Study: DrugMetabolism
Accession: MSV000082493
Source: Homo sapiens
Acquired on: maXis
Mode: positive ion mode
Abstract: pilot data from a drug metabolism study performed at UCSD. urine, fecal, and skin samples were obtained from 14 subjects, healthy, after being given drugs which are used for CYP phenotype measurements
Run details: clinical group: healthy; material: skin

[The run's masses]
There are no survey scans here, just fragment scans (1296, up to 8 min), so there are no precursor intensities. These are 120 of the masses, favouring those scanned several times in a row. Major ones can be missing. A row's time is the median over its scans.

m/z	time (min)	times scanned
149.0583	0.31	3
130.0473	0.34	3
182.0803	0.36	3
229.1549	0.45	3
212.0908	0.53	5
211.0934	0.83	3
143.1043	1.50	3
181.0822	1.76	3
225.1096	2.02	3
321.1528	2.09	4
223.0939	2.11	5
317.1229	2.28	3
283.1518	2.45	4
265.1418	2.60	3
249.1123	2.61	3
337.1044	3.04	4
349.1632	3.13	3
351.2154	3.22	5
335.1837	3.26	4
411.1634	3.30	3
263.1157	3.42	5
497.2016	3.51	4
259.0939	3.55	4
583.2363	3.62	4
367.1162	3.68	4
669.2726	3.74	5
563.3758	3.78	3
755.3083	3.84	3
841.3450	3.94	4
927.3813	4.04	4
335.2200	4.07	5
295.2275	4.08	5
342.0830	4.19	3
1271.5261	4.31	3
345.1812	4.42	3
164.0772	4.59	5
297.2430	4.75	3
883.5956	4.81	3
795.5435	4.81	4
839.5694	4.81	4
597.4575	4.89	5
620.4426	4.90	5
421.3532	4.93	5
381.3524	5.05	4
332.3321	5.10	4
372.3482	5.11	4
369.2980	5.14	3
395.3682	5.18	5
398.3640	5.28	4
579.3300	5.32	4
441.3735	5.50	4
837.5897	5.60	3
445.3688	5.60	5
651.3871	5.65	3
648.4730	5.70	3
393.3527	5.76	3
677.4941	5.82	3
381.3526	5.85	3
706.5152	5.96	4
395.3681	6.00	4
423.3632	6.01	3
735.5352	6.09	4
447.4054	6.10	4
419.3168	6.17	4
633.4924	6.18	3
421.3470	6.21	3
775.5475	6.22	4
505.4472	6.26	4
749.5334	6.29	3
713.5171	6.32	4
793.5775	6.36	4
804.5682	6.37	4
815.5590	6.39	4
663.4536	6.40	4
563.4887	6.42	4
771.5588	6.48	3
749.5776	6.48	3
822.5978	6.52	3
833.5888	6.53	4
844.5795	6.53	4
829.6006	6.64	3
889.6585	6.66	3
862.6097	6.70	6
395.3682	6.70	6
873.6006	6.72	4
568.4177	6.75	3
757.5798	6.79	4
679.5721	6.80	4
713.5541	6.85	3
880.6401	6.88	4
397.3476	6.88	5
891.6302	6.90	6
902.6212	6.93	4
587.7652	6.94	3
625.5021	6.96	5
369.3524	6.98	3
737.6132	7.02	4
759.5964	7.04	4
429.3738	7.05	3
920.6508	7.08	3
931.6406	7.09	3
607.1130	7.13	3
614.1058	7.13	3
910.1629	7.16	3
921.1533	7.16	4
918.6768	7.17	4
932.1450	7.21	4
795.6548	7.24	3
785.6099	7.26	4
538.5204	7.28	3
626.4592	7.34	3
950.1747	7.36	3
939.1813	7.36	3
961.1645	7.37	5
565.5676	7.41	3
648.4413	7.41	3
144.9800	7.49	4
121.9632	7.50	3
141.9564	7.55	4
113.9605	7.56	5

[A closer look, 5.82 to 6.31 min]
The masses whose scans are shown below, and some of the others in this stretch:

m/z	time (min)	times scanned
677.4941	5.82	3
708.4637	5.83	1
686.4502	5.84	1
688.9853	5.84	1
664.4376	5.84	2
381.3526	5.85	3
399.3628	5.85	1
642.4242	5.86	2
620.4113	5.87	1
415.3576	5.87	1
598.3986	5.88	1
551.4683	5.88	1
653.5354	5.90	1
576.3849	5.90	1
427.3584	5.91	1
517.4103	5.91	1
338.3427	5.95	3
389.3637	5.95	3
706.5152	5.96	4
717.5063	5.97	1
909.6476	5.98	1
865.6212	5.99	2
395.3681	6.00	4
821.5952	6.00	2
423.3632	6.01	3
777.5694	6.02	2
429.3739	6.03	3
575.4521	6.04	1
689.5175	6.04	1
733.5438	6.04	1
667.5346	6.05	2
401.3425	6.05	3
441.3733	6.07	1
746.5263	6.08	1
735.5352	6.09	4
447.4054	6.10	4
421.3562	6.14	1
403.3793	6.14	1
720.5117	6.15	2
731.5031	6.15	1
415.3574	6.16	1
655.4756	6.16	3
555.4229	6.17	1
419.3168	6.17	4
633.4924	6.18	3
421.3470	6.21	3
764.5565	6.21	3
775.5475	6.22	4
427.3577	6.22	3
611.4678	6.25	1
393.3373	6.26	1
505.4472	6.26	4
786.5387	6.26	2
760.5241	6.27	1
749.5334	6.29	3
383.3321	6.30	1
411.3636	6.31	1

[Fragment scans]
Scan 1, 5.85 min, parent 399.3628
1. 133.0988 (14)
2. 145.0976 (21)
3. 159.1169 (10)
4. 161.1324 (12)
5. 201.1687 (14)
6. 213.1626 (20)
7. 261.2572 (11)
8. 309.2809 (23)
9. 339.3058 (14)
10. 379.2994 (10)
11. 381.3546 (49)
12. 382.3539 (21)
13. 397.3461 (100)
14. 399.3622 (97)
The ion is C28H47O+.

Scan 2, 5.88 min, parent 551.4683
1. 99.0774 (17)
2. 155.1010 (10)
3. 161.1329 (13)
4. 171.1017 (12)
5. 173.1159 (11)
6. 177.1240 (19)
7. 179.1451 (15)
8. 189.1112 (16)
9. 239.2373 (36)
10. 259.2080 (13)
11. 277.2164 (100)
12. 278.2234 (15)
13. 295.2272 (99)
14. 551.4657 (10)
Likely formula C34H62O5 ([M+H]+, ion C34H63O5+). Confidence 0.82.
Peak formulas, by exact mass:
  161.1329 C12H17+
  171.1017 C9H15O3+
  173.1159 C9H17O3+
  189.1112 C9H17O4+
  239.2373 C16H31O+
  277.2164 C18H29O2+
  295.2272 C18H31O3+
  551.4657 C34H63O5+ (precursor)

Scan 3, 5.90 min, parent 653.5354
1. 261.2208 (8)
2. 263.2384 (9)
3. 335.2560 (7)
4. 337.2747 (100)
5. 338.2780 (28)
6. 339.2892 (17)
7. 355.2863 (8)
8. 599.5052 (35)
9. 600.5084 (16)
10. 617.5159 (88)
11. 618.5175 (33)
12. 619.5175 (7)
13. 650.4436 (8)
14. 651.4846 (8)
Likely formula C39H72O7 ([M+H]+, ion C39H73O7+). Confidence 0.95.
Peak formulas, by exact mass:
  261.2208 C18H29O+
  263.2384 C18H31O+
  335.2560 C21H35O3+
  337.2747 C21H37O3+
  339.2892 C21H39O3+
  355.2863 C21H39O4+
  599.5052 C39H67O4+ loss of 3 H2O
  617.5159 C39H69O5+ loss of 2 H2O

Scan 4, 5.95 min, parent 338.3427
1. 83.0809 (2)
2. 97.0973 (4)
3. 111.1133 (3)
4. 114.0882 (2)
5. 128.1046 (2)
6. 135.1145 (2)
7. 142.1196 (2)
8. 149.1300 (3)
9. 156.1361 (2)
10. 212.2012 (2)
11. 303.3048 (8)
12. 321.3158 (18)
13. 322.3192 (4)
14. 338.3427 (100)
A weak lead: FA 22:1 amide, C22H43NO, [M+H]+. Confidence 0.51.
Peak formulas, by exact mass:
  135.1145 C10H15+
  156.1361 C9H18NO+
  212.2012 C13H26NO+
  303.3048 C22H39+ loss of H2O + NH3
  321.3158 C22H41O+ loss of NH3
  338.3427 C22H44NO+ (precursor)

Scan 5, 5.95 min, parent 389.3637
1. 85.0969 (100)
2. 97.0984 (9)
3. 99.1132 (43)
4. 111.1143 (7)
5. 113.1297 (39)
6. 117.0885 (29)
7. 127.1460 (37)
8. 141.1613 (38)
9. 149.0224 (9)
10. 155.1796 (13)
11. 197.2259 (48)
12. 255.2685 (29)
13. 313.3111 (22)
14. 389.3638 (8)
Ion formula probably C23H49O4+. Some main peaks are unassigned, so the spectrum may be mixed.

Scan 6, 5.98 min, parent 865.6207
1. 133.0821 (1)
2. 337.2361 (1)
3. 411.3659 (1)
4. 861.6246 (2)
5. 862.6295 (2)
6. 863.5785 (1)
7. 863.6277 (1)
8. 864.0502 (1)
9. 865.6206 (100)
Ion formula probably C44H90NaO14+. This ion alone may not settle the call.

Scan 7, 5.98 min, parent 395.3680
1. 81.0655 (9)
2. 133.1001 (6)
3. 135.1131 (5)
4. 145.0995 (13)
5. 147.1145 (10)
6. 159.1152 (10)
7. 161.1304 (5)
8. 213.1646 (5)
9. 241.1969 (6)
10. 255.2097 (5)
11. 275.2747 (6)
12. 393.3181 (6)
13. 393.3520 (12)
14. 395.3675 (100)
Ion formula probably C29H47+. Confidence 0.83.
Peak formulas, by exact mass:
  133.1001 C10H13+
  145.0995 C11H13+
  147.1145 C11H15+
  159.1152 C12H15+
  161.1304 C12H17+
  213.1646 C16H21+
  255.2097 C19H27+
  275.2747 C20H35+
  395.3675 C29H47+ (precursor)

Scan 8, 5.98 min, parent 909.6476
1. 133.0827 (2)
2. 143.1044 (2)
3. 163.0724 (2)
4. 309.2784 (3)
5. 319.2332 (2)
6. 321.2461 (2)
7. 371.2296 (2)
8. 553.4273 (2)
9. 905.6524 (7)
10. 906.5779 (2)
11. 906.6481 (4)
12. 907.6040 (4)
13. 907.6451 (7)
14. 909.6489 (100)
Ion formula probably C46H94NaO15+. This ion alone may not settle the call.

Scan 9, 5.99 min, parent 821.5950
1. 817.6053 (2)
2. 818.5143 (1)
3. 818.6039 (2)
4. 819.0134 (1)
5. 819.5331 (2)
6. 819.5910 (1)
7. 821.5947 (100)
The ion is C42H86NaO13+. This ion alone may not settle the call.

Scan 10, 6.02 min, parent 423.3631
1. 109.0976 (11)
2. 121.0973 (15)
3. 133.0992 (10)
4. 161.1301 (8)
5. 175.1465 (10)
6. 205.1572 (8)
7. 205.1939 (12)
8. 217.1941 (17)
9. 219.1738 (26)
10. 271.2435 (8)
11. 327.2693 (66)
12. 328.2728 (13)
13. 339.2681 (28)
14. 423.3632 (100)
Likely formula C30H46O ([M+H]+, ion C30H47O+). Confidence 0.85.
Peak formulas, by exact mass:
  133.0992 C10H13+
  161.1301 C12H17+
  175.1465 C13H19+
  205.1572 C14H21O+
  205.1939 C15H25+
  217.1941 C16H25+
  219.1738 C15H23O+
  271.2435 C20H31+
  327.2693 C23H35O+ loss of C7H12
  339.2681 C24H35O+ loss of C6H12
  423.3632 C30H47O+ (precursor)

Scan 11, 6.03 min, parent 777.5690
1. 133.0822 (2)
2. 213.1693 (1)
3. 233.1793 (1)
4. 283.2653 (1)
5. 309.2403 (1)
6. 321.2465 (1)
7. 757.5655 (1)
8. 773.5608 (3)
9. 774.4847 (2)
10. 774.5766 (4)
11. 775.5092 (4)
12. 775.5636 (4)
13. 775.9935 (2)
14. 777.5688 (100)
Ion formula probably C40H82NaO12+. This ion alone may not settle the call.

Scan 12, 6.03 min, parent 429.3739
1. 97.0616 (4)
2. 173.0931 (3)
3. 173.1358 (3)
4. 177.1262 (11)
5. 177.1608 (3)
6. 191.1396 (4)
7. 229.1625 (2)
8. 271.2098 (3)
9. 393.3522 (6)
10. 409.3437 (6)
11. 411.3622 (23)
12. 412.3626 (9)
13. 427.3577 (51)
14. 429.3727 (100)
Ion formula probably C29H49O2+.

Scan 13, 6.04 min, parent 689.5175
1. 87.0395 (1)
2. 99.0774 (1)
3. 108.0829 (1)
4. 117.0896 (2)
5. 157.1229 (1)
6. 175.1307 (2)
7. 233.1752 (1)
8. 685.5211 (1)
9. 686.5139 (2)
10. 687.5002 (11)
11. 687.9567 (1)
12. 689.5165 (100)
Ion formula probably C36H74NaO10+. This ion alone may not settle the call.

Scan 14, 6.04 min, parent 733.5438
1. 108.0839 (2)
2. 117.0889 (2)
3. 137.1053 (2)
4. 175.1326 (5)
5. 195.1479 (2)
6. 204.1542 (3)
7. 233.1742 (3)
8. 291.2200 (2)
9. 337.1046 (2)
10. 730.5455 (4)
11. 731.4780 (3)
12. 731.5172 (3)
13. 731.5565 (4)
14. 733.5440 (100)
Ion formula probably C38H78NaO11+. This ion alone may not settle the call.

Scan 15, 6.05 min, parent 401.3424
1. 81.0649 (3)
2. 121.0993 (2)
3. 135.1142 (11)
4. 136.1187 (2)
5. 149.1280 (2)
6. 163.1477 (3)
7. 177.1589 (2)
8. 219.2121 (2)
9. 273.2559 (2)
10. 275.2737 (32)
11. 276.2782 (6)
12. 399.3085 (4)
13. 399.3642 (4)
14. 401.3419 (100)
Ion formula probably C27H45O2+. This scan alone may not settle the call. Confidence 0.72.
Peak formulas, by exact mass:
  121.0993 C9H13+
  163.1477 C12H19+
  273.2559 C20H33+
  275.2737 C20H35+
  401.3419 C27H45O2+ (precursor)
Ranked candidates for C27H44O2 [M+H]+:
  alfacalcidol, C=C1C(=CC=C2CCCC3(C)C2CCC3C(C)CCCC(C)C)CC(O)CC1O, p=0.21
  Gefarnate, CC(C)=CCCC(C)=CCCC(C)=CCCC(=O)OCC=C(C)CCC=C(C)C, p=0.05
  Calcidiol, C=C1CCC(O)CC1=CC=C1CCCC2(C)C1CCC2C(C)CCCC(C)(C)O, p=0.03
  something else, p=0.71

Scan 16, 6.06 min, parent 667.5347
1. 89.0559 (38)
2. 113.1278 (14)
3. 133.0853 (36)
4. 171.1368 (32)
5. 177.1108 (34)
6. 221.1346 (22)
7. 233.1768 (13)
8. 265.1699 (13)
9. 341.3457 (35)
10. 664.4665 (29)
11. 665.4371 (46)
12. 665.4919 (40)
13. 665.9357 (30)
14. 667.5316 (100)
Ion formula probably C36H75O10+.

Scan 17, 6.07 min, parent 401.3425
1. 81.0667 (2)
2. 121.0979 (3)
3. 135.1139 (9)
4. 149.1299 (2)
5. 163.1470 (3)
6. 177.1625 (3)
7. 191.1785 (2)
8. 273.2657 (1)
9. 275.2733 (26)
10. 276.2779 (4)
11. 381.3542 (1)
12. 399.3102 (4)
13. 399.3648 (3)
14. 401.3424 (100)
Ion formula probably C27H45O2+. Confidence 0.68.
Peak formulas, by exact mass:
  163.1470 C12H19+
  177.1625 C13H21+
  191.1785 C14H23+
  275.2733 C20H35+
  401.3424 C27H45O2+ (precursor)
Ranked candidates for C27H44O2 [M+H]+:
  Gefarnate, CC(C)=CCCC(C)=CCCC(C)=CCCC(=O)OCC=C(C)CCC=C(C)C, p=0.25
  Calcidiol, C=C1CCC(O)CC1=CC=C1CCCC2(C)C1CCC2C(C)CCCC(C)(C)O, p=0.09
  CC1(C)CCCC2(C)C1CCC1(C)C2CCC2C3CCCC3(C(=O)O)CCC21C, p=0.06
  something else, p=0.60

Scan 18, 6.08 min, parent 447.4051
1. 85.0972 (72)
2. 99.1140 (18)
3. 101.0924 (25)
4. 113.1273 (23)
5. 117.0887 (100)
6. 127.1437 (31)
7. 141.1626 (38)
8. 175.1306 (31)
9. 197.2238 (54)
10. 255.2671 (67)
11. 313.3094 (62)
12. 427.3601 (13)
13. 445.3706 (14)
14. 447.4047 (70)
Likely formula C26H54O5 ([M+H]+, ion C26H55O5+).

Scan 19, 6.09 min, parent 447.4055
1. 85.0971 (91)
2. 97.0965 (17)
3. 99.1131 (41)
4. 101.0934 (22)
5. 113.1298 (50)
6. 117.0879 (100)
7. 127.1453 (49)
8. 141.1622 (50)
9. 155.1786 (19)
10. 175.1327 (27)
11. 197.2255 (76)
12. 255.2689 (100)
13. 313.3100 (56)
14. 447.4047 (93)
Likely formula C26H54O5 ([M+H]+, ion C26H55O5+).

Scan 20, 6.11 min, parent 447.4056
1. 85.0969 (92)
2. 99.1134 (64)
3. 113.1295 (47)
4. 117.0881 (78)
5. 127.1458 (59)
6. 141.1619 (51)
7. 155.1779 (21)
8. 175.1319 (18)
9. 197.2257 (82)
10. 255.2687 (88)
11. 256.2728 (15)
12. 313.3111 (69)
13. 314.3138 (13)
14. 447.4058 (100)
Likely formula C26H54O5 ([M+H]+, ion C26H55O5+). Confidence 0.79.
Peak formulas, by exact mass:
  127.1458 C9H19+
  141.1619 C10H21+
  155.1779 C11H23+
  175.1319 C9H19O3+
  197.2257 C14H29+
  255.2687 C17H35O+
  313.3111 C20H41O2+
  447.4058 C26H55O5+ (precursor)
Ranked candidates for C26H54O5 [M+H]+:
  CCCCCCCCCCCCCCOCC(C)OCC(C)OCC(C)OCC(C)O (in silico), p=0.15
  CCCCCCCCCCC(CCC)OC(C)COC(C)COC(C)COC(C)CO, p=0.06
  something else, p=0.79

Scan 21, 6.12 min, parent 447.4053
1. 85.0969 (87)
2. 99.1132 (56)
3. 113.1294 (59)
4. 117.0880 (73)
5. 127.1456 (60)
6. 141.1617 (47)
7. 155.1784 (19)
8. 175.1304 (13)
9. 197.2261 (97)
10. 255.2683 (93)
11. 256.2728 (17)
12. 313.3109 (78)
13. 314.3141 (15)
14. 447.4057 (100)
Likely formula C26H54O5 ([M+H]+, ion C26H55O5+).

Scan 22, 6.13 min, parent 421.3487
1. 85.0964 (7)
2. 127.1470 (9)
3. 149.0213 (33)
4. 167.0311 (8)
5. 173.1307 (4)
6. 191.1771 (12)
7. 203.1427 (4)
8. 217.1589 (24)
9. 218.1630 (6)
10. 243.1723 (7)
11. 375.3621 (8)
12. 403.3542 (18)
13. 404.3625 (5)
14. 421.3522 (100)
Fragments with one fitting formula: 127.1470 C9H19+.

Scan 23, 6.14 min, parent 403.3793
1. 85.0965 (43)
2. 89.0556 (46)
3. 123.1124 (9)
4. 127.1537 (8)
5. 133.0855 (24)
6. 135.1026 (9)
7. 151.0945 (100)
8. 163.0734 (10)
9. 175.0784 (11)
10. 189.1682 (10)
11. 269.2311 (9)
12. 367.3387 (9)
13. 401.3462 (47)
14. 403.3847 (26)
Likely formula C24H50O4 ([M+H]+, ion C24H51O4+).

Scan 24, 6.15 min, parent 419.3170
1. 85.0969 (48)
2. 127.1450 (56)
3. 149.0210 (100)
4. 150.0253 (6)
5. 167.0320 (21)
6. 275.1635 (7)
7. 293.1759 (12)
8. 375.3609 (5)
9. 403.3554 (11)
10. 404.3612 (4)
Likely formula C26H42O4 ([M+H]+, ion C26H43O4+). This scan alone may not settle the call. Confidence 0.75.
Peak formulas, by exact mass:
  149.0210 C8H5O3+
  167.0320 C8H7O4+
  275.1635 C17H23O3+
  293.1759 C17H25O4+
Ranked candidates for C26H42O4 [M+H]+:
  Diisononyl phthalate, CC(C)CCCCCCOC(=O)c1ccccc1C(=O)OCCCCCCC(C)C, p=0.23
  bis(4,5-dimethylheptyl) benzene-1,2-dicarboxylate, CCC(C)C(C)CCCOC(=O)c1ccccc1C(=O)OCCCC(C)C(C)CC, p=0.04
  Octyl decyl phthalate, CCCCCCCCCCOC(=O)c1ccccc1C(=O)OCCCCCCCC, p=0.04
  Bis(3,5,5-trimethylhexyl) phthalate, CC(CCOC(=O)c1ccccc1C(=O)OCCC(C)CC(C)(C)C)CC(C)(C)C, p=0.03
  bis(3,4,4-trimethylhexyl) benzene-1,2-dicarboxylate, CCC(C)(C)C(C)CCOC(=O)c1ccccc1C(=O)OCCC(C)C(C)(C)CC, p=0.03
  something else, p=0.63

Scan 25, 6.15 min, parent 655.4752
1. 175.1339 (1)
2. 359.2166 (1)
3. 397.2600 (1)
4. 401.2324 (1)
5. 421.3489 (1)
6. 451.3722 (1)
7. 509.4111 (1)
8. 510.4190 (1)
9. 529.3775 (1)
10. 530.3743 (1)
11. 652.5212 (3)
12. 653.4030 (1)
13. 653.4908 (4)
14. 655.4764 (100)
Precursor loses C6H10O4 to 509.4111.

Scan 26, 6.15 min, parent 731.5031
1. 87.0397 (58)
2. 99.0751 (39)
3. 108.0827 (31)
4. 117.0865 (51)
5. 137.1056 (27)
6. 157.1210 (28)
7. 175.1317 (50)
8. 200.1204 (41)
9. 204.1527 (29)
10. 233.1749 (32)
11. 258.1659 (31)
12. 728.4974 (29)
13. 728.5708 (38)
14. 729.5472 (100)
Ion formula probably C41H73NaO7P+. This ion alone may not settle the call. Some main peaks are unassigned, so the spectrum may be mixed.

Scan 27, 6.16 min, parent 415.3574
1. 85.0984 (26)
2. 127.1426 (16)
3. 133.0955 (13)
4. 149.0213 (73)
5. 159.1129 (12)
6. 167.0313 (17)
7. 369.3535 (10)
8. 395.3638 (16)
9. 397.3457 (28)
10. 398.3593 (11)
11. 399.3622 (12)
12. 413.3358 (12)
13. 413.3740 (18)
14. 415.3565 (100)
Ion formula probably C28H47O2+. Some main peaks are unassigned, so the spectrum may be mixed.

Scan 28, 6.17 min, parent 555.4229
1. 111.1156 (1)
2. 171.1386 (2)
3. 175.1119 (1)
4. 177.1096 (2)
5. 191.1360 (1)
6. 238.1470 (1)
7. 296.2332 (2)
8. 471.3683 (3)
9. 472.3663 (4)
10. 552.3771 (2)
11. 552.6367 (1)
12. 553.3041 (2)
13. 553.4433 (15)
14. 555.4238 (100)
Fragments with one fitting formula: 111.1156 C8H15+.

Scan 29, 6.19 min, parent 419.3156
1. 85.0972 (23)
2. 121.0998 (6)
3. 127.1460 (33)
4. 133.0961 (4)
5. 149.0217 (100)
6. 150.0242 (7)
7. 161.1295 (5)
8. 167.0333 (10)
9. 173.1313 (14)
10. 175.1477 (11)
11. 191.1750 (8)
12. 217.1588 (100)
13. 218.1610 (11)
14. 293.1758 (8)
Likely formula C26H42O4 ([M+H]+, ion C26H43O4+). Confidence 0.78. Likely class: Benzene and substituted derivatives.
Peak formulas, by exact mass:
  121.0998 C9H13+
  127.1460 C9H19+
  149.0217 C8H5O3+
  167.0333 C8H7O4+
  173.1313 C13H17+
  175.1477 C13H19+
  217.1588 C15H21O+
  293.1758 C17H25O4+

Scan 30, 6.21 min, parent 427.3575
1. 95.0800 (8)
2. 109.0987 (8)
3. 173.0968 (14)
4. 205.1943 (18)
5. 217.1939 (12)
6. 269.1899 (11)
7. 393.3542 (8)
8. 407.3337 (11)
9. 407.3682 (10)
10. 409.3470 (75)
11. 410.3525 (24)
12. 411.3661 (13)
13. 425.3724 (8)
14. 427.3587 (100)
The ion is C29H47O2+. Confidence 0.96.
Peak formulas, by exact mass:
  173.0968 C12H13O+
  205.1943 C15H25+
  217.1939 C16H25+
  269.1899 C19H25O+
  409.3470 C29H45O+ loss of H2O
  427.3587 C29H47O2+ (precursor)

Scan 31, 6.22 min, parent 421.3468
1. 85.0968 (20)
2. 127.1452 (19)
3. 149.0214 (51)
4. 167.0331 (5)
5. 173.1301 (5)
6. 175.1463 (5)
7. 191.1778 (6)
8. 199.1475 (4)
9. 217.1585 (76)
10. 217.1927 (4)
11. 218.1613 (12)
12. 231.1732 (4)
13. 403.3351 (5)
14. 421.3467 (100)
Ion formula probably C30H45O+. This scan alone may not settle the call.

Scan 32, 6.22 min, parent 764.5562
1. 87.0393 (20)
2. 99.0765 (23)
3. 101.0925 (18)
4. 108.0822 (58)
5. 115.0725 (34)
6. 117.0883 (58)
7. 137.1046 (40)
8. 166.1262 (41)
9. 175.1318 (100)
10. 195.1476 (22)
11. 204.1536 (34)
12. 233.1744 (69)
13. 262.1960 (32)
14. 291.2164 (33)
Ion formula probably C42H79NNaO9+. This ion alone may not settle the call. Some main peaks are unassigned, so the spectrum may be mixed.

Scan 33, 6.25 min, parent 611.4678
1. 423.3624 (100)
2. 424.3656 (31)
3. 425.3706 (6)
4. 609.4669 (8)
Likely formula C39H62O5 ([M+H]+, ion C39H63O5+). Confidence 0.88.
Peak formulas, by exact mass:
  423.3624 C30H47O+

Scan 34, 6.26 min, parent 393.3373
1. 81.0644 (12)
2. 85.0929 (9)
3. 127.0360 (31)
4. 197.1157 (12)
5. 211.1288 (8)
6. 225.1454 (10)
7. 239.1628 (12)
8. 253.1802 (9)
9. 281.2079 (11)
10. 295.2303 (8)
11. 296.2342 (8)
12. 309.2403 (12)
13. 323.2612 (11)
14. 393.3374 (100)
Unassigned.

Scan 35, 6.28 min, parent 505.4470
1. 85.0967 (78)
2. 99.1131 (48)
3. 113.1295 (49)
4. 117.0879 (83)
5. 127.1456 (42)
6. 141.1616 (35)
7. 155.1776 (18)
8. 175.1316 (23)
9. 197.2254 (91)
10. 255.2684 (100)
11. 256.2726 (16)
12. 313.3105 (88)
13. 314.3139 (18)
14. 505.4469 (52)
Ion formula probably C29H61O6+.

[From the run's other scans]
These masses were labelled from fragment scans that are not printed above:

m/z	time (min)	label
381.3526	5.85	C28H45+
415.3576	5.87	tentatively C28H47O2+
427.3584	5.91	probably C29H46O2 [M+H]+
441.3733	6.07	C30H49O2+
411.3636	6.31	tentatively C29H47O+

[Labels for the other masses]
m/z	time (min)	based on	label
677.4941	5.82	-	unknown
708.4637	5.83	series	probably a PEG-type polymer or detergent, one of a series with steps of C2H4O
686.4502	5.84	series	probably a PEG-type polymer or detergent, one of a series with steps of C2H4O
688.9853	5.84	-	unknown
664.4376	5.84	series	probably a PEG-type polymer or detergent, one of a series with steps of C2H4O
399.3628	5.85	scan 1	probably C28H47O+
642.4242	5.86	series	probably a PEG-type polymer or detergent, one of a series with steps of C2H4O
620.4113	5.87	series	probably a PEG-type polymer or detergent, one of a series with steps of C2H4O
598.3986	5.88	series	probably a PEG-type polymer or detergent, one of a series with steps of C2H4O
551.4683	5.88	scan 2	probably C34H62O5 [M+H]+
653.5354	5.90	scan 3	probably C39H72O7 [M+H]+
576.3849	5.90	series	probably a PEG-type polymer or detergent, one of a series with steps of C2H4O
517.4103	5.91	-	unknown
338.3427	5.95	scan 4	tentatively FA 22:1 amide, C22H43NO [M+H]+, usually a lab contaminant
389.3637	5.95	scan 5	tentatively C23H49O4+ (the spectrum may be mixed)
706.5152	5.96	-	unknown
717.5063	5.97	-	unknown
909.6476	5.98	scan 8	tentatively C46H94NaO15+
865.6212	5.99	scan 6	tentatively C44H90NaO14+
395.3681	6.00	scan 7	tentatively C29H47+
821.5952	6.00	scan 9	probably C42H86NaO13+
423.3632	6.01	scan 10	probably C30H46O [M+H]+
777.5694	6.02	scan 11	tentatively C40H82NaO12+
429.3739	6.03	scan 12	tentatively C29H49O2+
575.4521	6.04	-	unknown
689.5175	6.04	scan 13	tentatively C36H74NaO10+
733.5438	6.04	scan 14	tentatively C38H78NaO11+
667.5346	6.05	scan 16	tentatively C36H75O10+
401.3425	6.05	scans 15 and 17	tentatively C27H45O2+
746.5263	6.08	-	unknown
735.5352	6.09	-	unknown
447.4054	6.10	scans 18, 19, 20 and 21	probably C26H54O5 [M+H]+
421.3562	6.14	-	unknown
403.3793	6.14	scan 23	probably C24H50O4 [M+H]+
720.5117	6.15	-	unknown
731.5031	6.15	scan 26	tentatively C41H73NaO7P+ (the spectrum may be mixed)
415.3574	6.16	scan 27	tentatively C28H47O2+ (the spectrum may be mixed)
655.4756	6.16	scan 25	unknown
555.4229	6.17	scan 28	unknown
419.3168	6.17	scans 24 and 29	probably C26H42O4 [M+H]+
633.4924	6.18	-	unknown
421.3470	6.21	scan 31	tentatively C30H45O+
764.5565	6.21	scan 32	tentatively C42H79NNaO9+ (the spectrum may be mixed)
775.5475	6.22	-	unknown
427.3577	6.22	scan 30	C29H47O2+
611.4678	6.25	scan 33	probably C39H62O5 [M+H]+
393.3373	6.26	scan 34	unknown
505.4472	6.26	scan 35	tentatively C29H61O6+
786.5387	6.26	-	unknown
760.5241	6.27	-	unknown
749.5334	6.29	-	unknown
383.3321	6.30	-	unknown